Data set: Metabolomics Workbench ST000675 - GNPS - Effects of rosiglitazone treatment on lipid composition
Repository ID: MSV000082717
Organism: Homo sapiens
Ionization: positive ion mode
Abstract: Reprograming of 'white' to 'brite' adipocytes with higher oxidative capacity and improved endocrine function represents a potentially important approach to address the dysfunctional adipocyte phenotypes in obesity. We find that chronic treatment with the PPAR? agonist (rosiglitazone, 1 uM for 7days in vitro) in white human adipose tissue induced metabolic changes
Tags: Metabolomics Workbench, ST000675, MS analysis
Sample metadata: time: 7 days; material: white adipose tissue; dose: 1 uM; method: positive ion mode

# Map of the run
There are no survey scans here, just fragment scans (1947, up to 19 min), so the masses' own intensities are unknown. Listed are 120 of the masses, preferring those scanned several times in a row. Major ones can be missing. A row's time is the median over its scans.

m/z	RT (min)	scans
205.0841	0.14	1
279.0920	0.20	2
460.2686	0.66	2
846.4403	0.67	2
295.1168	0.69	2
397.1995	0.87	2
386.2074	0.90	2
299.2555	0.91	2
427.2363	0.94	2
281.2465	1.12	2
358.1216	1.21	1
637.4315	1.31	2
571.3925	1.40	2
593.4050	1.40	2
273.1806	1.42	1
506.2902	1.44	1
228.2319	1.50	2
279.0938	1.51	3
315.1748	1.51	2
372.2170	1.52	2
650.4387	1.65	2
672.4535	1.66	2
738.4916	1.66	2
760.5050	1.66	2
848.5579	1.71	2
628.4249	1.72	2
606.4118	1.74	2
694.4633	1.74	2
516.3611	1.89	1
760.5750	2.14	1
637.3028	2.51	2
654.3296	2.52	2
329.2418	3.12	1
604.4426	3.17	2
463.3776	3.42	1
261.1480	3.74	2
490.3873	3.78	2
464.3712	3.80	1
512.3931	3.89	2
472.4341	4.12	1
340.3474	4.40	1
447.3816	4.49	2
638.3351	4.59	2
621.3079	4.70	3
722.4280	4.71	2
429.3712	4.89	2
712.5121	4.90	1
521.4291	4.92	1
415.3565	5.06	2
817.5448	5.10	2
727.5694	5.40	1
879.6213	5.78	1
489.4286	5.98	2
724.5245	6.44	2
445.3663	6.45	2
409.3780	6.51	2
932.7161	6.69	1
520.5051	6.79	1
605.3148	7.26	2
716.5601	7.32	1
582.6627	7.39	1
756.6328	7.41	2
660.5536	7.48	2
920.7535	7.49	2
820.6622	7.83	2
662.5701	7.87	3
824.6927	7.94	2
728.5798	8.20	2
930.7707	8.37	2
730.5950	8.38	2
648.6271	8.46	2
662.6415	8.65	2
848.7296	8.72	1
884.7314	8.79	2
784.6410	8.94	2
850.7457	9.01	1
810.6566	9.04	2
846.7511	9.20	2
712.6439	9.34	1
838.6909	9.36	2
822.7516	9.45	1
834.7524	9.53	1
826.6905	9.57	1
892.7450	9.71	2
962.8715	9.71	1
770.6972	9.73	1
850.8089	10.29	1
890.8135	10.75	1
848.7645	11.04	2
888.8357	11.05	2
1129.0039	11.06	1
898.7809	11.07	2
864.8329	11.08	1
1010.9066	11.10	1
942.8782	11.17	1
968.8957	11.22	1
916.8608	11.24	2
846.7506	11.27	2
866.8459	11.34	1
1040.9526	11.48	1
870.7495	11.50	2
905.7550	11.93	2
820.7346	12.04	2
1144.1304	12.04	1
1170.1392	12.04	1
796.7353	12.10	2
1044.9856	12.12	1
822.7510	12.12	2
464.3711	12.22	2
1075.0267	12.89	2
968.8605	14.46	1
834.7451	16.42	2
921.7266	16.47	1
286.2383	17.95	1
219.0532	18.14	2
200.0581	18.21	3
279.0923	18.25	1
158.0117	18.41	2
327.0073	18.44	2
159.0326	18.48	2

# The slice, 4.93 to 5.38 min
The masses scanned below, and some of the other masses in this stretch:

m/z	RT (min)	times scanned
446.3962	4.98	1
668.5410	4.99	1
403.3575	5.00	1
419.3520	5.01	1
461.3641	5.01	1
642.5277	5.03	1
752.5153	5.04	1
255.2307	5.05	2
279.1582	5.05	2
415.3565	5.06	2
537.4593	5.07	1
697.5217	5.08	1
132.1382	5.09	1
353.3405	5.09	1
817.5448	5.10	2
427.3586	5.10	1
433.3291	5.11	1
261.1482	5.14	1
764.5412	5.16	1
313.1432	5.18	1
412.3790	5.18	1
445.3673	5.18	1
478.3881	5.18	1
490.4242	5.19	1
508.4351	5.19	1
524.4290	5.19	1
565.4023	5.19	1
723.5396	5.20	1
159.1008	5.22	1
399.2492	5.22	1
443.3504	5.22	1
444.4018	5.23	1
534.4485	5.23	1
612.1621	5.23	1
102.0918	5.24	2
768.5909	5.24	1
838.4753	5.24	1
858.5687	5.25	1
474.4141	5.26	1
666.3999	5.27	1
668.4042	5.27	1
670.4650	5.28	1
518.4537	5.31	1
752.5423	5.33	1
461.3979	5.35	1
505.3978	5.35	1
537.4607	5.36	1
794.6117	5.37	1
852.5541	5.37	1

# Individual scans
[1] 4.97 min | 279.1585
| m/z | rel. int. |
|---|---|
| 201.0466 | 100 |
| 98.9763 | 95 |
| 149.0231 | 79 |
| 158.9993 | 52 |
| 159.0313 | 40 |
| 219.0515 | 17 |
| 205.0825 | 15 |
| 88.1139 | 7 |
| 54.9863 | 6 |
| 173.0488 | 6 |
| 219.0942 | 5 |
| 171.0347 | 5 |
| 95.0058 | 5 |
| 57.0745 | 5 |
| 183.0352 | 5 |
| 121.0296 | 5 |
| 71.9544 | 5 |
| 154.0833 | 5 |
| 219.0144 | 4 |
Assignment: Likely calcium adduct ion: CaC10H27N2O4+. Estimated probability 0.73.

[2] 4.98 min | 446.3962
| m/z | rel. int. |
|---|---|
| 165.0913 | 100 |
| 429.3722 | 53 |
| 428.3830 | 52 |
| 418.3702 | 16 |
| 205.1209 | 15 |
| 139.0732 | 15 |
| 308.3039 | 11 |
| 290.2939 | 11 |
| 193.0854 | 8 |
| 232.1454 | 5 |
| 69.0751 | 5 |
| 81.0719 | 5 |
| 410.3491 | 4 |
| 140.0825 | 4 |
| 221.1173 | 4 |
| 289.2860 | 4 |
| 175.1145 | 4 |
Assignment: Tentative composition C29H52NO2+. Another ion of the same compound would help confirm this. Estimated probability 0.86.
Peaks:
- 165.0913 C10H13O2+
- 205.1209 C13H17O2+
- 418.3702 C27H48NO2+ (C2H4 lost)
- 429.3722 C29H49O2+ (NH3 lost)

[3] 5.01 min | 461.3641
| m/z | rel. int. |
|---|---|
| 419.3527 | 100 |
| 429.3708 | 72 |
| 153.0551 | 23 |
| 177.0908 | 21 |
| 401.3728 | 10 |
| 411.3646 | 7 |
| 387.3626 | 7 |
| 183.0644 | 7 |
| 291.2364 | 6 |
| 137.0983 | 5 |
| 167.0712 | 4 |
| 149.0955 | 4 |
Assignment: Tentative composition C29H49O4+. A better scan would help confirm this. Estimated probability 0.60.
Peaks:
- 149.0955 C10H13O+
- 153.0551 C8H9O3+
- 167.0712 C9H11O3+
- 177.0908 C11H13O2+
- 183.0644 C9H11O4+
- 387.3626 C27H47O+ (C2H2O3 lost)
- 419.3527 C27H47O3+ (C2H2O lost)
Structure candidates for C29H48O4 [M+H]+, most likely first:
- Lexacalcitol, C=C1C(=CC=C2CCCC3(C)C2CCC3C(C)OCCCC(O)(CC)CC)CC(O)CC1O 0.12
- something else 0.88

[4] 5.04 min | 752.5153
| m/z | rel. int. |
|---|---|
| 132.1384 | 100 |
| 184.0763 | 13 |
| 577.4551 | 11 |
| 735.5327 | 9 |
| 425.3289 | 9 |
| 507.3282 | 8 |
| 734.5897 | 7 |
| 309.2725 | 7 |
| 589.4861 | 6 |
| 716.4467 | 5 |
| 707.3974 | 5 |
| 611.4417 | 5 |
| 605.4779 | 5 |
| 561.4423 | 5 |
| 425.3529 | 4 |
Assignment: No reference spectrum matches. Formula candidates: C42H75NO8P+, score 0.12. By mass alone: 132.1384 C7H18NO+.

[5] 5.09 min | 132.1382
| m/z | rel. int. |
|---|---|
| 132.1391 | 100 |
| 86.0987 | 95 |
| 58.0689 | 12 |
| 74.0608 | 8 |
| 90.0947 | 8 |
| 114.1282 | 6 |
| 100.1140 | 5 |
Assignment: Composition C7H18NO+; not identified further. A better scan would help confirm this. Much of the strong signal is not assigned to this ion.

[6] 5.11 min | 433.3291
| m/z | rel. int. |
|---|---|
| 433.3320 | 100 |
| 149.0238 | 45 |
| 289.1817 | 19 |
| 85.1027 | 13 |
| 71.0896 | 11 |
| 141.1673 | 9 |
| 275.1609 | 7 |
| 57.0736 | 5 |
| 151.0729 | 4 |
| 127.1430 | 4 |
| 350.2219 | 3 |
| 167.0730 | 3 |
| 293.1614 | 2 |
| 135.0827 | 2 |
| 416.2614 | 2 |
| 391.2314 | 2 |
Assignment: Likely formula C27H44O4 ([M+H]+, ion C27H45O4+). Estimated probability 0.92. Likely class: Benzene and substituted derivatives. A better scan would help confirm this.
Peaks:
- 85.1027 C6H13+
- 149.0238 C8H5O3+
- 289.1817 C18H25O3+
- 433.3320 precursor
Structure candidates for C27H44O4 [M+H]+, most likely first:
- 2-O-decyl 1-O-nonyl benzene-1,2-dicarboxylate, CCCCCCCCCCOC(=O)c1ccccc1C(=O)OCCCCCCCCC 0.13
- something else 0.87

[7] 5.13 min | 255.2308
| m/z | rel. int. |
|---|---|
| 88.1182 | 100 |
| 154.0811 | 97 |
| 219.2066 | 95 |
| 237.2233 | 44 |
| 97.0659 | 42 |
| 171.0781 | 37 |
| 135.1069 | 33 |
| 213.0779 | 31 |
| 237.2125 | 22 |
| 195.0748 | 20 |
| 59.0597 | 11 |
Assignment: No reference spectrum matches. No formula scored well. By mass alone: 97.0659 C6H9O+.

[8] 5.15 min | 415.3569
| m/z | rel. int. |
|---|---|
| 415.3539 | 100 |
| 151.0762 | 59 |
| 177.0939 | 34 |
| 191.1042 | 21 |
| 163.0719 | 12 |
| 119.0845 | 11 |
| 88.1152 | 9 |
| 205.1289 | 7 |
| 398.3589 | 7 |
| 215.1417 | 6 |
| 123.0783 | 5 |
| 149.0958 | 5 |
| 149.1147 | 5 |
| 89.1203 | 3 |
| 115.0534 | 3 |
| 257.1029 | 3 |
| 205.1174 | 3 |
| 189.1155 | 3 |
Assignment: Tentative composition C28H47O2+. A better scan would help confirm this.

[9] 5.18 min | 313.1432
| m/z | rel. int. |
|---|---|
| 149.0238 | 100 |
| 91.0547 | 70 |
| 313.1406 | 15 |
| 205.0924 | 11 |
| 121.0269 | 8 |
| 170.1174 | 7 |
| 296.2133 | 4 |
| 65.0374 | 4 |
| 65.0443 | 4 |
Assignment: Benzyl butyl phthalate, CCCCOC(=O)c1ccccc1C(=O)OCc1ccccc1 or a close isomer (C19H20O4, [M+H]+). Estimated probability 0.95. Likely class: Benzene and substituted derivatives.
Peaks:
- 65.0374 C5H5+
- 91.0547 C7H7+
- 149.0238 C8H5O3+
- 313.1406 precursor
Structure candidates for C19H20O4 [M+H]+, most likely first:
- Benzyl butyl phthalate, CCCCOC(=O)c1ccccc1C(=O)OCc1ccccc1 0.42
- something else 0.58

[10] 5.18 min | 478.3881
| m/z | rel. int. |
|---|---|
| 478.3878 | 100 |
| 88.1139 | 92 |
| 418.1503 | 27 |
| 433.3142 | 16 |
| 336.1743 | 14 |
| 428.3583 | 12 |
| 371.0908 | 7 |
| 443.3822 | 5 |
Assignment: Tentative composition C29H52NO4+. A better scan would help confirm this. Much of the strong signal is not assigned to this ion.

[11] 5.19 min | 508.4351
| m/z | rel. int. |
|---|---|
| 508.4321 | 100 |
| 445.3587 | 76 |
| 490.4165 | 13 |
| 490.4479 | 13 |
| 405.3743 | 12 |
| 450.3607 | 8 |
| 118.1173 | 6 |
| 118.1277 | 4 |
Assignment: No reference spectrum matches. Formula candidates: C31H58NO4+, score 0.31.

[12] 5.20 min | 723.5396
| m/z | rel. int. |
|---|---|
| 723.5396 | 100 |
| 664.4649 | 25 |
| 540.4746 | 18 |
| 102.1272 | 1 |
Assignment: Probably SM 34:2;O2, C39H77N2O6P, as [M+Na]+. Estimated probability 0.88.
Peaks:
- 102.1272 C6H16N+
- 664.4649 C36H68NNaO6P+ (C3H9N lost)
- 723.5396 precursor

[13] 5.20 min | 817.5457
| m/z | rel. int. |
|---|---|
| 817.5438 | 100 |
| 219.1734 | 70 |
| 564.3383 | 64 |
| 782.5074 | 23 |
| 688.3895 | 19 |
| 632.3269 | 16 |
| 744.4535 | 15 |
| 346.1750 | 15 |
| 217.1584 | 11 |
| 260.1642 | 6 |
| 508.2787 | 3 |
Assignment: Likely formula C48H69N3O7 ([M+NH4]+, ion C48H73N4O7+). Estimated probability 0.74. Likely class: Benzene and substituted derivatives.
Peaks:
- 217.1584 C15H21O+
- 260.1642 C16H22NO2+
- 346.1750 C18H24N3O4+
- 508.2787 C29H38N3O5+
- 744.4535 C44H62N3O7+ (C4H11N lost)
- 782.5074 C48H68N3O6+ (H2O + NH3 lost)
- 817.5438 precursor
Structure candidates for C48H69N3O7 [M+NH4]+, most likely first:
- CC(C)(C)c1cc(Cn2c(=O)n(Cc3cc(C(C)(C)C)c(O)c(C(C)(C)C)c3)c(=O)n(C(O)c3cc(C(C)(C)C)c(O)c(C(C)(C)C)c3)c2=O)cc(C(C)(C)C)c1O (in silico) 0.12
- CC(C)(C)c1cc(Cn2c(=O)n(Cc3cc(C(C)(C)C)c(O)c(C(C)(C)C)c3)c(=O)n(Cc3cc(C(C)(C)C)c(O)c(C(C)(C)CO)c3)c2=O)cc(C(C)(C)C)c1O (in silico) 0.04
- something else 0.84

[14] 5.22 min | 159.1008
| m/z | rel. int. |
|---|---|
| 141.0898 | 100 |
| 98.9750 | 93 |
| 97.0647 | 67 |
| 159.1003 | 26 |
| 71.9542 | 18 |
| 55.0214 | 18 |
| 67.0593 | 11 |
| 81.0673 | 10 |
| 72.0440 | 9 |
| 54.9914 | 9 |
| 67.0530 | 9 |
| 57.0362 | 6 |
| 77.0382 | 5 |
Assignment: Tentative composition C8H15O3+. This spectrum alone may not be enough to confirm it.

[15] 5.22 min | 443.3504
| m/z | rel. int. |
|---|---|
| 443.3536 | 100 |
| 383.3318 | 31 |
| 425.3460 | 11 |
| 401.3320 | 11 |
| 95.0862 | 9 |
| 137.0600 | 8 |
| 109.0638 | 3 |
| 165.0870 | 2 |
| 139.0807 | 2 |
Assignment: [M+H]+ of C29H46O3; best candidate, uncertain: 7-Oxocholesteryl acetate, CC(=O)OC1CCC2(C)C(=CC(=O)C3C2CCC2(C)C(C(C)CCCC(C)C)CCC32)C1. Estimated probability 0.61. Likely class: Steroids and steroid derivatives.
Peaks:
- 95.0862 C7H11+
- 109.0638 C7H9O+
- 137.0600 C8H9O2+
- 383.3318 C27H43O+ (C2H4O2 lost)
- 443.3536 precursor
Structure candidates for C29H46O3 [M+H]+, most likely first:
- 7-Oxocholesteryl acetate, CC(=O)OC1CCC2(C)C(=CC(=O)C3C2CCC2(C)C(C(C)CCCC(C)C)CCC32)C1 0.61
- CCCCCCCCC1CCC2C3C(=O)C=C4CC(OC(C)=O)CCC4(C)C3CCC12C 0.06
- CC(=O)OC1CCC2(C)C(CCC34OC32CCC2(C)C4=CCC2C(C)CCCC(C)C)C1 0.03
- something else 0.30

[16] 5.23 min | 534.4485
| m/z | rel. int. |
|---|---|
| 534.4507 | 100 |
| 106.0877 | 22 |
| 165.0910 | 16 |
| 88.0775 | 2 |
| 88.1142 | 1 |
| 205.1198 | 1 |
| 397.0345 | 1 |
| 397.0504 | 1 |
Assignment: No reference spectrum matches. Formula candidates: C33H60NO4+, score 0.63. Assuming C33H60NO4+: assigned ions: 165.0910 C10H13O2+, 106.0877 C4H12NO2+.

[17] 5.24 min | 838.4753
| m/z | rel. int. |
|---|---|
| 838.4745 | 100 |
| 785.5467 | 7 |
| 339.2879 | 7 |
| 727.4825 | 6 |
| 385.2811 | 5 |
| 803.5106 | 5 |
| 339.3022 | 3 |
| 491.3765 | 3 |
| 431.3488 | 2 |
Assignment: Tentative composition C48H69KN3O7+. Another ion of the same compound would help confirm this. Estimated probability 0.70.
Peaks:
- 339.2879 C21H39O3+
- 339.3022 C20H39N2O2+
- 385.2811 C19H42KN2O3+
- 431.3488 C23H47N2O5+
- 838.4745 precursor

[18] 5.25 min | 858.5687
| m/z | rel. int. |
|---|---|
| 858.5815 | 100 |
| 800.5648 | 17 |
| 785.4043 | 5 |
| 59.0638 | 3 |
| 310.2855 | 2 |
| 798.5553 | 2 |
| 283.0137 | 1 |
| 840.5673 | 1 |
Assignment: Tentative composition C50H76N5O7+. Another ion of the same compound would help confirm this. Estimated probability 0.69.
Peaks:
- 310.2855 C18H36N3O+
- 798.5553 C48H72N5O5+ (C2H4O2 lost)
- 840.5673 C50H74N5O6+ (H2O lost)
- 858.5815 precursor

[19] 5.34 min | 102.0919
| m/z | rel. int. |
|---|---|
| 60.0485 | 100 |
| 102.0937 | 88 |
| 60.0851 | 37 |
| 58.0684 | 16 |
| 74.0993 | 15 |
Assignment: Tentative composition C5H12NO+.

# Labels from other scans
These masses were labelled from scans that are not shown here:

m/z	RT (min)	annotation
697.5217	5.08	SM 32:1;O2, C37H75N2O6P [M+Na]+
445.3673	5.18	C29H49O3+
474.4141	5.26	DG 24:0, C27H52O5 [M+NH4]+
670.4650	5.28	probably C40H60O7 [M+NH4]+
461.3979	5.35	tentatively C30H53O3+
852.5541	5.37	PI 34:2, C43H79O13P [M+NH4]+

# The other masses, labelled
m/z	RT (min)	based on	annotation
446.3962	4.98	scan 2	tentatively C29H52NO2+
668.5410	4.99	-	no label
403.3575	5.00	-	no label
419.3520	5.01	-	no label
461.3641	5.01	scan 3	tentatively C29H49O4+
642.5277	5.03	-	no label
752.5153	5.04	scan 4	no label
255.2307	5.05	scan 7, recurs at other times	no label (perhaps background, or a peak's tail)
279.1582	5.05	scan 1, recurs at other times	probably a calcium adduct ion (perhaps background, or a peak's tail)
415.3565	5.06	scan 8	tentatively C28H47O2+
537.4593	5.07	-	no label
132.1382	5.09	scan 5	probably C7H18NO+ (the spectrum may be mixed)
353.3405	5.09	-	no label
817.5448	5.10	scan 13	probably C48H69N3O7 [M+NH4]+
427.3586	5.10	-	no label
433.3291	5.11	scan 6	probably C27H44O4 [M+H]+
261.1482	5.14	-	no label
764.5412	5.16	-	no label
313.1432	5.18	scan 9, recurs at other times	Benzyl butyl phthalate or an isomer, C19H20O4 [M+H]+, usually a lab contaminant (perhaps background, or a peak's tail)
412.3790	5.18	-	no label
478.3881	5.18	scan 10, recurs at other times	tentatively C29H52NO4+ (the spectrum may be mixed) (perhaps background, or a peak's tail)
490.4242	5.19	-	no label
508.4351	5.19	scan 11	no label
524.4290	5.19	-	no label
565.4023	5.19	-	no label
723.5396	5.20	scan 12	likely SM 34:2;O2, C39H77N2O6P [M+Na]+
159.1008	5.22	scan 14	tentatively C8H15O3+
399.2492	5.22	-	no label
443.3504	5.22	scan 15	tentatively 7-Oxocholesteryl acetate, C29H46O3 [M+H]+
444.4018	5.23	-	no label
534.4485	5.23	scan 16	no label
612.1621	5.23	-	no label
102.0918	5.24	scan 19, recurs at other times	tentatively C5H12NO+ (perhaps background, or a peak's tail)
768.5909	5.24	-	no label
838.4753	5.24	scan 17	tentatively C48H69KN3O7+
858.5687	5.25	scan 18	tentatively C50H76N5O7+
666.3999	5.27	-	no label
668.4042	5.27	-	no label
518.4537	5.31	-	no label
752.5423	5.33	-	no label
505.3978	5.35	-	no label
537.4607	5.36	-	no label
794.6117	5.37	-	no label